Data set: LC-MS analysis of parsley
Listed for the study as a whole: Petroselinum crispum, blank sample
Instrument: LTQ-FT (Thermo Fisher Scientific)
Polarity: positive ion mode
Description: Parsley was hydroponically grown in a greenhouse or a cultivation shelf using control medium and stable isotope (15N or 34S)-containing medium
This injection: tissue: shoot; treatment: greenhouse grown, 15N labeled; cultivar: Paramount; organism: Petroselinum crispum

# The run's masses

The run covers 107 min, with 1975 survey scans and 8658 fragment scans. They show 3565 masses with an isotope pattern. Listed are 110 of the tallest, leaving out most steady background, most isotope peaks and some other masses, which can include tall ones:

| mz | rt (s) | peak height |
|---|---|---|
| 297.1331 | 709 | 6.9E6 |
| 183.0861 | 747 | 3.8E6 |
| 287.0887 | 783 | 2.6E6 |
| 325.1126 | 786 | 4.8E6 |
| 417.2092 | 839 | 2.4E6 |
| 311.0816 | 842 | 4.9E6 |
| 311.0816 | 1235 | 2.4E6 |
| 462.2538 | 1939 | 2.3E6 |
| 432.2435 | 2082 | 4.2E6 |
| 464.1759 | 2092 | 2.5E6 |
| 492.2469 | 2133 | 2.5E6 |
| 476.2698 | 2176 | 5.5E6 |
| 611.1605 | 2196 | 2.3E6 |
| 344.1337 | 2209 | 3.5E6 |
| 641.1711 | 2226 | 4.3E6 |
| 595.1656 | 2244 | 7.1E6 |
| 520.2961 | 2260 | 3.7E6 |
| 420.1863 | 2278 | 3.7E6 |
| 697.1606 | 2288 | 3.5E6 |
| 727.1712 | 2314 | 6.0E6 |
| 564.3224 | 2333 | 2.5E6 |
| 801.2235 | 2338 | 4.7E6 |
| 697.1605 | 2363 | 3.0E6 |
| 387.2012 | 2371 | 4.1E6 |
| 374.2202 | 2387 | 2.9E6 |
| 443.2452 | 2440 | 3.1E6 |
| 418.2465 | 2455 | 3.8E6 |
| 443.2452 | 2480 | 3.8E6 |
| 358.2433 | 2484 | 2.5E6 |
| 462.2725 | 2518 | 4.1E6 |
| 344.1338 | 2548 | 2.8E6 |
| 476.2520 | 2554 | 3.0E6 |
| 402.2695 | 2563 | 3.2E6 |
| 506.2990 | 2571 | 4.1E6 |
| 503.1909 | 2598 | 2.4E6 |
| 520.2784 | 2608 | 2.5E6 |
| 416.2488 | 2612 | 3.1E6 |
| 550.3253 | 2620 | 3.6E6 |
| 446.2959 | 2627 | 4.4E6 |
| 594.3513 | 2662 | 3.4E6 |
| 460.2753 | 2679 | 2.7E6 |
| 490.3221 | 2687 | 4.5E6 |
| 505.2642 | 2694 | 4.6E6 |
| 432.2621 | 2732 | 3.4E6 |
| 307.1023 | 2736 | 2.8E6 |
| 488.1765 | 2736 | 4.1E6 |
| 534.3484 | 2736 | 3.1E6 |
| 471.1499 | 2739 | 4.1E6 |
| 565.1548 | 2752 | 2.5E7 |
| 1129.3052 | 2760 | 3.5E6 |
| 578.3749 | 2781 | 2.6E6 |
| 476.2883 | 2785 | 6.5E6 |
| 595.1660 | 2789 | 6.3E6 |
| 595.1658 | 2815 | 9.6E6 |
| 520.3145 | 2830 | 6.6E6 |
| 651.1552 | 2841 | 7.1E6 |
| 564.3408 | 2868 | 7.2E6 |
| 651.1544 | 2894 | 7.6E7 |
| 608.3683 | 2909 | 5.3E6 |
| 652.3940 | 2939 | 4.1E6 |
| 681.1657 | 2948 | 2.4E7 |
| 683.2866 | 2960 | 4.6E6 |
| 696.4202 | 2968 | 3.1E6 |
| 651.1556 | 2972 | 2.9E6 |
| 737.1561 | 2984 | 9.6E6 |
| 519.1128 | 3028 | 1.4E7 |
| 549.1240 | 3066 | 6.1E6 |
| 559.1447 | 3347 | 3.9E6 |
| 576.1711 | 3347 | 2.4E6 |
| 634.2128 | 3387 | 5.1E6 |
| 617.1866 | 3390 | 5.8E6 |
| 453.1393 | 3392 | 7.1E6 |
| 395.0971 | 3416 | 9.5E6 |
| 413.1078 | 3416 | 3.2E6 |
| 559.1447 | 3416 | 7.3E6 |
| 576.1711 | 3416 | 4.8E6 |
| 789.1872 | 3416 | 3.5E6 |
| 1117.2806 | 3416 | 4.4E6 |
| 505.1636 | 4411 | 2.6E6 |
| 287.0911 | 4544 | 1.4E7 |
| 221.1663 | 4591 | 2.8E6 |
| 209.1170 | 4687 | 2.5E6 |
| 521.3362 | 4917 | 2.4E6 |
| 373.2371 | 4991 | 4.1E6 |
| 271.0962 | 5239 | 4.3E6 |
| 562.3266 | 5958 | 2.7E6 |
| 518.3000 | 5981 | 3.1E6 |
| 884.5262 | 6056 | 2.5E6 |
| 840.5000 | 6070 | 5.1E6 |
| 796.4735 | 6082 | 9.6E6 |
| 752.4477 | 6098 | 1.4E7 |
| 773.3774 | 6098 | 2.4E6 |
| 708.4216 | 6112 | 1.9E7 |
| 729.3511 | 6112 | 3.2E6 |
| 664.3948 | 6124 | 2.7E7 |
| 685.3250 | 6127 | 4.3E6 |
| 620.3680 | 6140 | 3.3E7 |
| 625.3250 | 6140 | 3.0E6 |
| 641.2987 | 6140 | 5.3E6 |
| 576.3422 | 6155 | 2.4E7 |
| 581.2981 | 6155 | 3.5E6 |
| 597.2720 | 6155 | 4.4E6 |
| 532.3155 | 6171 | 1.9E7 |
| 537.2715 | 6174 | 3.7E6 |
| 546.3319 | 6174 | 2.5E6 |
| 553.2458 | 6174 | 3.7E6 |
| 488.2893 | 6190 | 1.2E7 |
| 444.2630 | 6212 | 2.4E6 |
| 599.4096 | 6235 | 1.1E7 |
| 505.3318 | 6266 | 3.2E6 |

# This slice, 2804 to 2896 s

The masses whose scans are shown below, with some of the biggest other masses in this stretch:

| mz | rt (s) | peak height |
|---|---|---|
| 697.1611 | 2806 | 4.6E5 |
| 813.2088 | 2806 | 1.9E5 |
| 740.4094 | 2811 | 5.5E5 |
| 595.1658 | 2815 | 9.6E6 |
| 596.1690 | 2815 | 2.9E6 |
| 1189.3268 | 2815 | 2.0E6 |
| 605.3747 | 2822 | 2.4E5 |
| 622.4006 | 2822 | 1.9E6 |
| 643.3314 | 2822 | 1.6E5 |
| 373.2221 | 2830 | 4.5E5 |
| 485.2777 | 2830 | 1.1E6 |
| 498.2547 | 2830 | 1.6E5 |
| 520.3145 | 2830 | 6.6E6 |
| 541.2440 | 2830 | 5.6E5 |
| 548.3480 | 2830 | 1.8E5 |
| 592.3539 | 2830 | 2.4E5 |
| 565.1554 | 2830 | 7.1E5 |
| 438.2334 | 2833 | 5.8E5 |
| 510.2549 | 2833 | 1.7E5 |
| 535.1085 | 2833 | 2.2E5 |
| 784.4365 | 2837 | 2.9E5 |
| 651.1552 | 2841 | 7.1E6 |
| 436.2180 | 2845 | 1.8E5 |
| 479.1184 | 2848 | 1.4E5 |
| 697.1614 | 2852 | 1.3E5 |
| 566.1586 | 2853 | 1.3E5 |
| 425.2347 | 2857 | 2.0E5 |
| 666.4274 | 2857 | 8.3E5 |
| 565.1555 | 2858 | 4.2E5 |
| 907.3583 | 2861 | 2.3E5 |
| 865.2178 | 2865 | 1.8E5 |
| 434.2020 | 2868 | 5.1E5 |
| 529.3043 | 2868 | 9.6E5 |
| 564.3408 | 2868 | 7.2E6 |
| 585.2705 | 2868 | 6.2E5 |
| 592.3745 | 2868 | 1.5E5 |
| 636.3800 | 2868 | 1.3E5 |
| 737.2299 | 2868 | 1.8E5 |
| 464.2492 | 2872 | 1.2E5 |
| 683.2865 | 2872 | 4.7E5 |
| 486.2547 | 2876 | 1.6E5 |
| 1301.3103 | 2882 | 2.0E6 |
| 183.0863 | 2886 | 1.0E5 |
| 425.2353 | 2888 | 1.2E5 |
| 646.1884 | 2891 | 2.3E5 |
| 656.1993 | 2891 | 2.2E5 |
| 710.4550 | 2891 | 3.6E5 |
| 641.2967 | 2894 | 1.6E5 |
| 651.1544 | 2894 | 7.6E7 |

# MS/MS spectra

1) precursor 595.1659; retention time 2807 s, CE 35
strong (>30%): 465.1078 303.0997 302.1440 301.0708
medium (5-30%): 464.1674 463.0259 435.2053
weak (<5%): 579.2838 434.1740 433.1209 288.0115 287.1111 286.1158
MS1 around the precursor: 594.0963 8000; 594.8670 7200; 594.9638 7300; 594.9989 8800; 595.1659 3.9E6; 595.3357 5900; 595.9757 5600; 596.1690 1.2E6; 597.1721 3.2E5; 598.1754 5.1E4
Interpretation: Composition C27H31O15+; not identified further. This scan alone may not settle the call.

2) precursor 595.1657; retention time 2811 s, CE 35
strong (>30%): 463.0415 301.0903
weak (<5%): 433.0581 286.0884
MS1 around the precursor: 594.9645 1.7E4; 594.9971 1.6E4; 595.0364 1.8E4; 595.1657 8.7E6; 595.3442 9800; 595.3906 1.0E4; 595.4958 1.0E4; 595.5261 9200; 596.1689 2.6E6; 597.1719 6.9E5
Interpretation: Tentative composition C27H31O15+. This scan alone may not settle the call.

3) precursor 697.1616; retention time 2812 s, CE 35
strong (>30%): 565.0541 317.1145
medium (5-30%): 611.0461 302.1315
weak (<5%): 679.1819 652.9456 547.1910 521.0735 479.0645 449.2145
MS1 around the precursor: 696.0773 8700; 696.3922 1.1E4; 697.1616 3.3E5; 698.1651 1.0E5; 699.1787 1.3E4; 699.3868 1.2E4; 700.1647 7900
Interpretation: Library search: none. Formula candidates: C22H39N2O19P2+, score 0.33.

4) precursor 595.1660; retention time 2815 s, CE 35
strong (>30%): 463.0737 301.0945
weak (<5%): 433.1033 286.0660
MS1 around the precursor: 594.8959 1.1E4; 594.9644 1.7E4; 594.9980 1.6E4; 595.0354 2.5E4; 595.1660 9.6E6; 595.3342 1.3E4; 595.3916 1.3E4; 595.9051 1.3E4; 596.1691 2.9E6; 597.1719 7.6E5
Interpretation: Tentative composition C27H31O15+. This scan alone may not settle the call.

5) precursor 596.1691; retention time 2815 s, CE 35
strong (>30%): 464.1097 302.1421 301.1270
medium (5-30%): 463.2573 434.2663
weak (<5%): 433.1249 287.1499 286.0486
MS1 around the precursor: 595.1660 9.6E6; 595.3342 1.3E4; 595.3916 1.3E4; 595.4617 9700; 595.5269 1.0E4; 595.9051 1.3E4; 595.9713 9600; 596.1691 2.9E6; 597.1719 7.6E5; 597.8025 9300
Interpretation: Composition C27H31O15+; not identified further. The selected precursor is its M+1 isotope peak. Estimated probability 0.93.

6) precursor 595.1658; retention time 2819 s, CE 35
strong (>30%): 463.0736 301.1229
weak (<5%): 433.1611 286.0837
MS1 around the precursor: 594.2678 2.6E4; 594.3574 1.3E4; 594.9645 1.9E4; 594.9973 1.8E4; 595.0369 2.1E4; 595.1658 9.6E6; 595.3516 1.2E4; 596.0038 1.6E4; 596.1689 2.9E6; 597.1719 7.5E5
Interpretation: Composition C27H31O15+; not identified further. This scan alone may not settle the call. Estimated probability 0.94.
Fragment ions: m/z 301.1229 C21H17O2+; m/z 463.0736 C17H19O15+ (loss of C10H12)

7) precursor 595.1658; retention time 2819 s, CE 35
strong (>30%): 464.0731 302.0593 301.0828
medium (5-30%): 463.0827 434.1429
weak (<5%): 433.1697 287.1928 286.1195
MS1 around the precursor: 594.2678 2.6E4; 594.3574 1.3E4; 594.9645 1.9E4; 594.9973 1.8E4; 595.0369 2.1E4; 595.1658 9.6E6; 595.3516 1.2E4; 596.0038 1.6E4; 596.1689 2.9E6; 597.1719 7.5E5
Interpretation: Composition C27H31O15+; not identified further. This scan alone may not settle the call.

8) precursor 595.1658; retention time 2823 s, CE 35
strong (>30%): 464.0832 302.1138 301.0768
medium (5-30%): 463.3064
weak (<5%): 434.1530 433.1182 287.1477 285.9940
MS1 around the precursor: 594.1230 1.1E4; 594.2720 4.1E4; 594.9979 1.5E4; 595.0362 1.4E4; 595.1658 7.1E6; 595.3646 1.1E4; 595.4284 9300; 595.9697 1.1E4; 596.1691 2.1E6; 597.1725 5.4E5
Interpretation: Composition C27H31O15+; not identified further. This scan alone may not settle the call. Estimated probability 0.95.
Fragment ions: m/z 301.0768 C9H17O11+; m/z 302.1138 C17H18O5+•

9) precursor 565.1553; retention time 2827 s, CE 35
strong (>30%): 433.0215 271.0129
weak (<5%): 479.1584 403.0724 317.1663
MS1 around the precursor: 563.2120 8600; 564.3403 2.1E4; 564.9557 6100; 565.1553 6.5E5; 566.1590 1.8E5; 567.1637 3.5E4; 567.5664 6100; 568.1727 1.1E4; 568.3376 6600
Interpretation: Composition C26H29O14+; not identified further. This scan alone may not settle the call.

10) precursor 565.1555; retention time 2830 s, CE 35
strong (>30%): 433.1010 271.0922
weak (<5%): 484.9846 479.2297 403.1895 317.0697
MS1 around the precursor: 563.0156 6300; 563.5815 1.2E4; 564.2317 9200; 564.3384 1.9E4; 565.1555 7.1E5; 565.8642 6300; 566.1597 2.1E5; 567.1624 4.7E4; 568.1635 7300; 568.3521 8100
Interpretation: Tentative composition C26H29O14+. This scan alone may not settle the call. Some main peaks are unassigned, so the spectrum may be mixed.

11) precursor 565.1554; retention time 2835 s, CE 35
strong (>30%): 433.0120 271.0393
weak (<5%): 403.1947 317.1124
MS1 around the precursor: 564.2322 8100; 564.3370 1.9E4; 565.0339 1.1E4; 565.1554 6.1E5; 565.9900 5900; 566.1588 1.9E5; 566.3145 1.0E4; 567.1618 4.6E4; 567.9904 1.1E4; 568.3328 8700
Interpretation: Tentative composition C26H29O14+. This scan alone may not settle the call. Estimated probability 0.81.
Chance of each structure for C26H28O14 [M+H]+: 0.13 CC(=O)OCC1OC(OC2=CC(=O)c3c(O)c(C)c(C)c(O)c3C2=O)C(OC(C)=O)C(OC(C)=O)C1OC(C)=O; 0.87 something else

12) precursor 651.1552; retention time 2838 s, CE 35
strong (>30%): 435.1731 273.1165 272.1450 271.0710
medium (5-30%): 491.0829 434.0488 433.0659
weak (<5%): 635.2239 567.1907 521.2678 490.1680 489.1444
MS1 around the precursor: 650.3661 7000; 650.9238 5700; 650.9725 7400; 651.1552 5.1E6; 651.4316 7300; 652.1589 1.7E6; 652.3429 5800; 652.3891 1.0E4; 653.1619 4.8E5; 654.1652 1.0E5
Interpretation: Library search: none. Formula candidates: C37H26F3N2O4S+, score 0.32.

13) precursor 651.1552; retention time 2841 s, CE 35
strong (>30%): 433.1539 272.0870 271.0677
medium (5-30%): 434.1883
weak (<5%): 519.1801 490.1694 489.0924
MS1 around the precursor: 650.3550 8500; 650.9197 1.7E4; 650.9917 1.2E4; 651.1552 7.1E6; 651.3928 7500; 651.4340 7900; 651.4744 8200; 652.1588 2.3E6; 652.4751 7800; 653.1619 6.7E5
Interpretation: Tentative composition C29H31O17+. This scan alone may not settle the call.

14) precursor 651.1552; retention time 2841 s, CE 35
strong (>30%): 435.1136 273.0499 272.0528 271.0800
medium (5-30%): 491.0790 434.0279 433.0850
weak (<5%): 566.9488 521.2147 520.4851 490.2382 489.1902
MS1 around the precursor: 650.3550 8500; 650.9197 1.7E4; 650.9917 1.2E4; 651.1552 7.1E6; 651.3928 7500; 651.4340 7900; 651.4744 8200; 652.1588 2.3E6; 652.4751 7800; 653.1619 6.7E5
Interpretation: Tentative composition C29H31O17+. This scan alone may not settle the call.

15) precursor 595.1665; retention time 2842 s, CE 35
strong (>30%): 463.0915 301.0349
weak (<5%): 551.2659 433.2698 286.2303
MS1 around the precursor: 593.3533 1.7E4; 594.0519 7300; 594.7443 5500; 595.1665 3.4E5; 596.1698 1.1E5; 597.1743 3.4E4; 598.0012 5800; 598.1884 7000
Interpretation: Tentative composition C27H31O15+. Estimated probability 0.89.
Fragment ions: m/z 301.0349 C15H9O7+

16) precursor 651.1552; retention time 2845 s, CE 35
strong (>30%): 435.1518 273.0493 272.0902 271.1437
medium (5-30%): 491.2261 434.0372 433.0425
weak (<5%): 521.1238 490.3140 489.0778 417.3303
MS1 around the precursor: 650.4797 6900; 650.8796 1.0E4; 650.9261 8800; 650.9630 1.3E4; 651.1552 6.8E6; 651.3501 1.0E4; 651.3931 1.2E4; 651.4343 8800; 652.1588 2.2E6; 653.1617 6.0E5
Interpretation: Tentative composition C29H31O17+. This scan alone may not settle the call. Some main peaks are unassigned, so the spectrum may be mixed.

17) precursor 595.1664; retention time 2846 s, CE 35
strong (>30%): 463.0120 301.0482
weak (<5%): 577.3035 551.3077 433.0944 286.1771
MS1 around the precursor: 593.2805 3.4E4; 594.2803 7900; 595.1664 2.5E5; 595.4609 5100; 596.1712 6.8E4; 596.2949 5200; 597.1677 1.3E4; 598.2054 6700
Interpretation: Tentative composition C27H31O15+. This scan alone may not settle the call.

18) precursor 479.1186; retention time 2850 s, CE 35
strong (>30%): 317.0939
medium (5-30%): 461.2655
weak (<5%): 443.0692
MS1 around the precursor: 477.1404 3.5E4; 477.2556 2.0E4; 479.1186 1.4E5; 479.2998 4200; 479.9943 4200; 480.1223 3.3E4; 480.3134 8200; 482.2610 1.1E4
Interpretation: Tentative composition C22H23O12+. This scan alone may not settle the call. Some main peaks are unassigned, so the spectrum may be mixed.

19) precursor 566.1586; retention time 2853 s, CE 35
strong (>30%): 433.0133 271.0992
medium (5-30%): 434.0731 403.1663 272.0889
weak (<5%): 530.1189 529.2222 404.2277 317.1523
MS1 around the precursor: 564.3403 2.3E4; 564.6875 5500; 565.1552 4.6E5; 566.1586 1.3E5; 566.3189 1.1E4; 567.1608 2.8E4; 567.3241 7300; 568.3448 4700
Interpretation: Tentative composition C26H29O14+. The selected precursor is its M+1 isotope peak.

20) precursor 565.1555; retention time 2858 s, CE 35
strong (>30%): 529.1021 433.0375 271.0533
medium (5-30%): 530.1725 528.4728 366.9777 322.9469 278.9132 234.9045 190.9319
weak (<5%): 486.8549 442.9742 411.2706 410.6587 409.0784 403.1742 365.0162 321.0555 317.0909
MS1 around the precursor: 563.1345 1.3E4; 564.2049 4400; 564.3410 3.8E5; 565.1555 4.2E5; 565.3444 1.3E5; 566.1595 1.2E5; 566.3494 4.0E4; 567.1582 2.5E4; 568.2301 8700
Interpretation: Tentative composition C26H29O14+. This scan alone may not settle the call.

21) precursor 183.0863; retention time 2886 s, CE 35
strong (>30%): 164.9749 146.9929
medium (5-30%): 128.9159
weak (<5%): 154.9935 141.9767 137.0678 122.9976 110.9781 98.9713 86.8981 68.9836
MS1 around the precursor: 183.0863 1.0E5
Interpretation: Tentative composition C6H15O6+. Some main peaks are unassigned, so the spectrum may be mixed.

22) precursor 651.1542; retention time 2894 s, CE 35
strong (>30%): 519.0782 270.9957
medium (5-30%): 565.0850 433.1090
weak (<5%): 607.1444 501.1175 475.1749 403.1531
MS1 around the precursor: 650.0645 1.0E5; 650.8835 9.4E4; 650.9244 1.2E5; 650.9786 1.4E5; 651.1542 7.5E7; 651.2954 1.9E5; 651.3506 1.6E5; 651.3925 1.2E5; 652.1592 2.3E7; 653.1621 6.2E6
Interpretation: Composition C29H31O17+; not identified further. This scan alone may not settle the call.

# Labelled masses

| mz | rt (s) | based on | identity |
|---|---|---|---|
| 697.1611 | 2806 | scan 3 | unknown |
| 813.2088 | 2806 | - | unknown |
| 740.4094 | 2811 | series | probably a PEG-type polymer or detergent, in a series with steps of C2H4O |
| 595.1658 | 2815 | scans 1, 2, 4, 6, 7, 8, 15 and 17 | probably C27H31O15+ |
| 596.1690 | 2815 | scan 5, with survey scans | probably an isotope peak of 595.1658 |
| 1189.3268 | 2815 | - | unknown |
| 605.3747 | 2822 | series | probably a PEG-type polymer or detergent, in a series with steps of C2H4O |
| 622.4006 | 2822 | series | probably a PEG-type polymer or detergent, in a series with steps of C2H4O |
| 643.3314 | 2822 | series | probably a PEG-type polymer or detergent, in a series with steps of C2H4O |
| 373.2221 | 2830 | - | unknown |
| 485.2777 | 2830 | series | probably a PEG-type polymer or detergent, in a series with steps of C2H4O |
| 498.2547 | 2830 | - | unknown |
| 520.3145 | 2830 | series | probably a PEG-type polymer or detergent, in a series with steps of C2H4O |
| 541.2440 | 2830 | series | probably a PEG-type polymer or detergent, in a series with steps of C2H4O |
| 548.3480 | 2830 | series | probably a PEG-type polymer or detergent, in a series with steps of C2H4O |
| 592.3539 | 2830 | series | probably a PEG-type polymer or detergent, in a series with steps of C2H4O |
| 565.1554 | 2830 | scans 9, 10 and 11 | probably C26H29O14+ |
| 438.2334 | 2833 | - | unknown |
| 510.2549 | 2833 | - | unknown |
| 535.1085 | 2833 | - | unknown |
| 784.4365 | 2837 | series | probably a PEG-type polymer or detergent, in a series with steps of C2H4O |
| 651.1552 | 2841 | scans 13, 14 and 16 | tentatively C29H31O17+ |
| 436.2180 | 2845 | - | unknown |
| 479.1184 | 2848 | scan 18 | tentatively C22H23O12+ (the spectrum may be mixed) |
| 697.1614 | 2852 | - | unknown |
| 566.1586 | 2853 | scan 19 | perhaps an isotope peak of C26H29O14+ |
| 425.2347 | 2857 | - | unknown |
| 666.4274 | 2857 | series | probably a PEG-type polymer or detergent, in a series with steps of C2H4O |
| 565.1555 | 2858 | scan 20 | tentatively C26H29O14+ |
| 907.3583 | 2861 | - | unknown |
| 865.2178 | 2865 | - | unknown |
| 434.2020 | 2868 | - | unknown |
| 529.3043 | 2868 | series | probably a PEG-type polymer or detergent, in a series with steps of C2H4O |
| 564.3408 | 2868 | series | probably a PEG-type polymer or detergent, in a series with steps of C2H4O |
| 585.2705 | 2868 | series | probably a PEG-type polymer or detergent, in a series with steps of C2H4O |
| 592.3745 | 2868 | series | probably a PEG-type polymer or detergent, in a series with steps of C2H4O |
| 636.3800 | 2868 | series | probably a PEG-type polymer or detergent, in a series with steps of C2H4O |
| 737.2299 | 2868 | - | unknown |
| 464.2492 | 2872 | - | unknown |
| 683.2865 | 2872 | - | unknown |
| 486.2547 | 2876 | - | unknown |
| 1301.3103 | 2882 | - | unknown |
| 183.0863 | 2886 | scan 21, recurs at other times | tentatively C6H15O6+ (the spectrum may be mixed) (perhaps background, or a peak's tail) |
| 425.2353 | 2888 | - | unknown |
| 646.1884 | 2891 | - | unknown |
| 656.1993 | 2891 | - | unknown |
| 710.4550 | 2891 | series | probably a PEG-type polymer or detergent, in a series with steps of C2H4O |
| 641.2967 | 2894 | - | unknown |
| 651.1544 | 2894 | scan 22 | probably C29H31O17+ |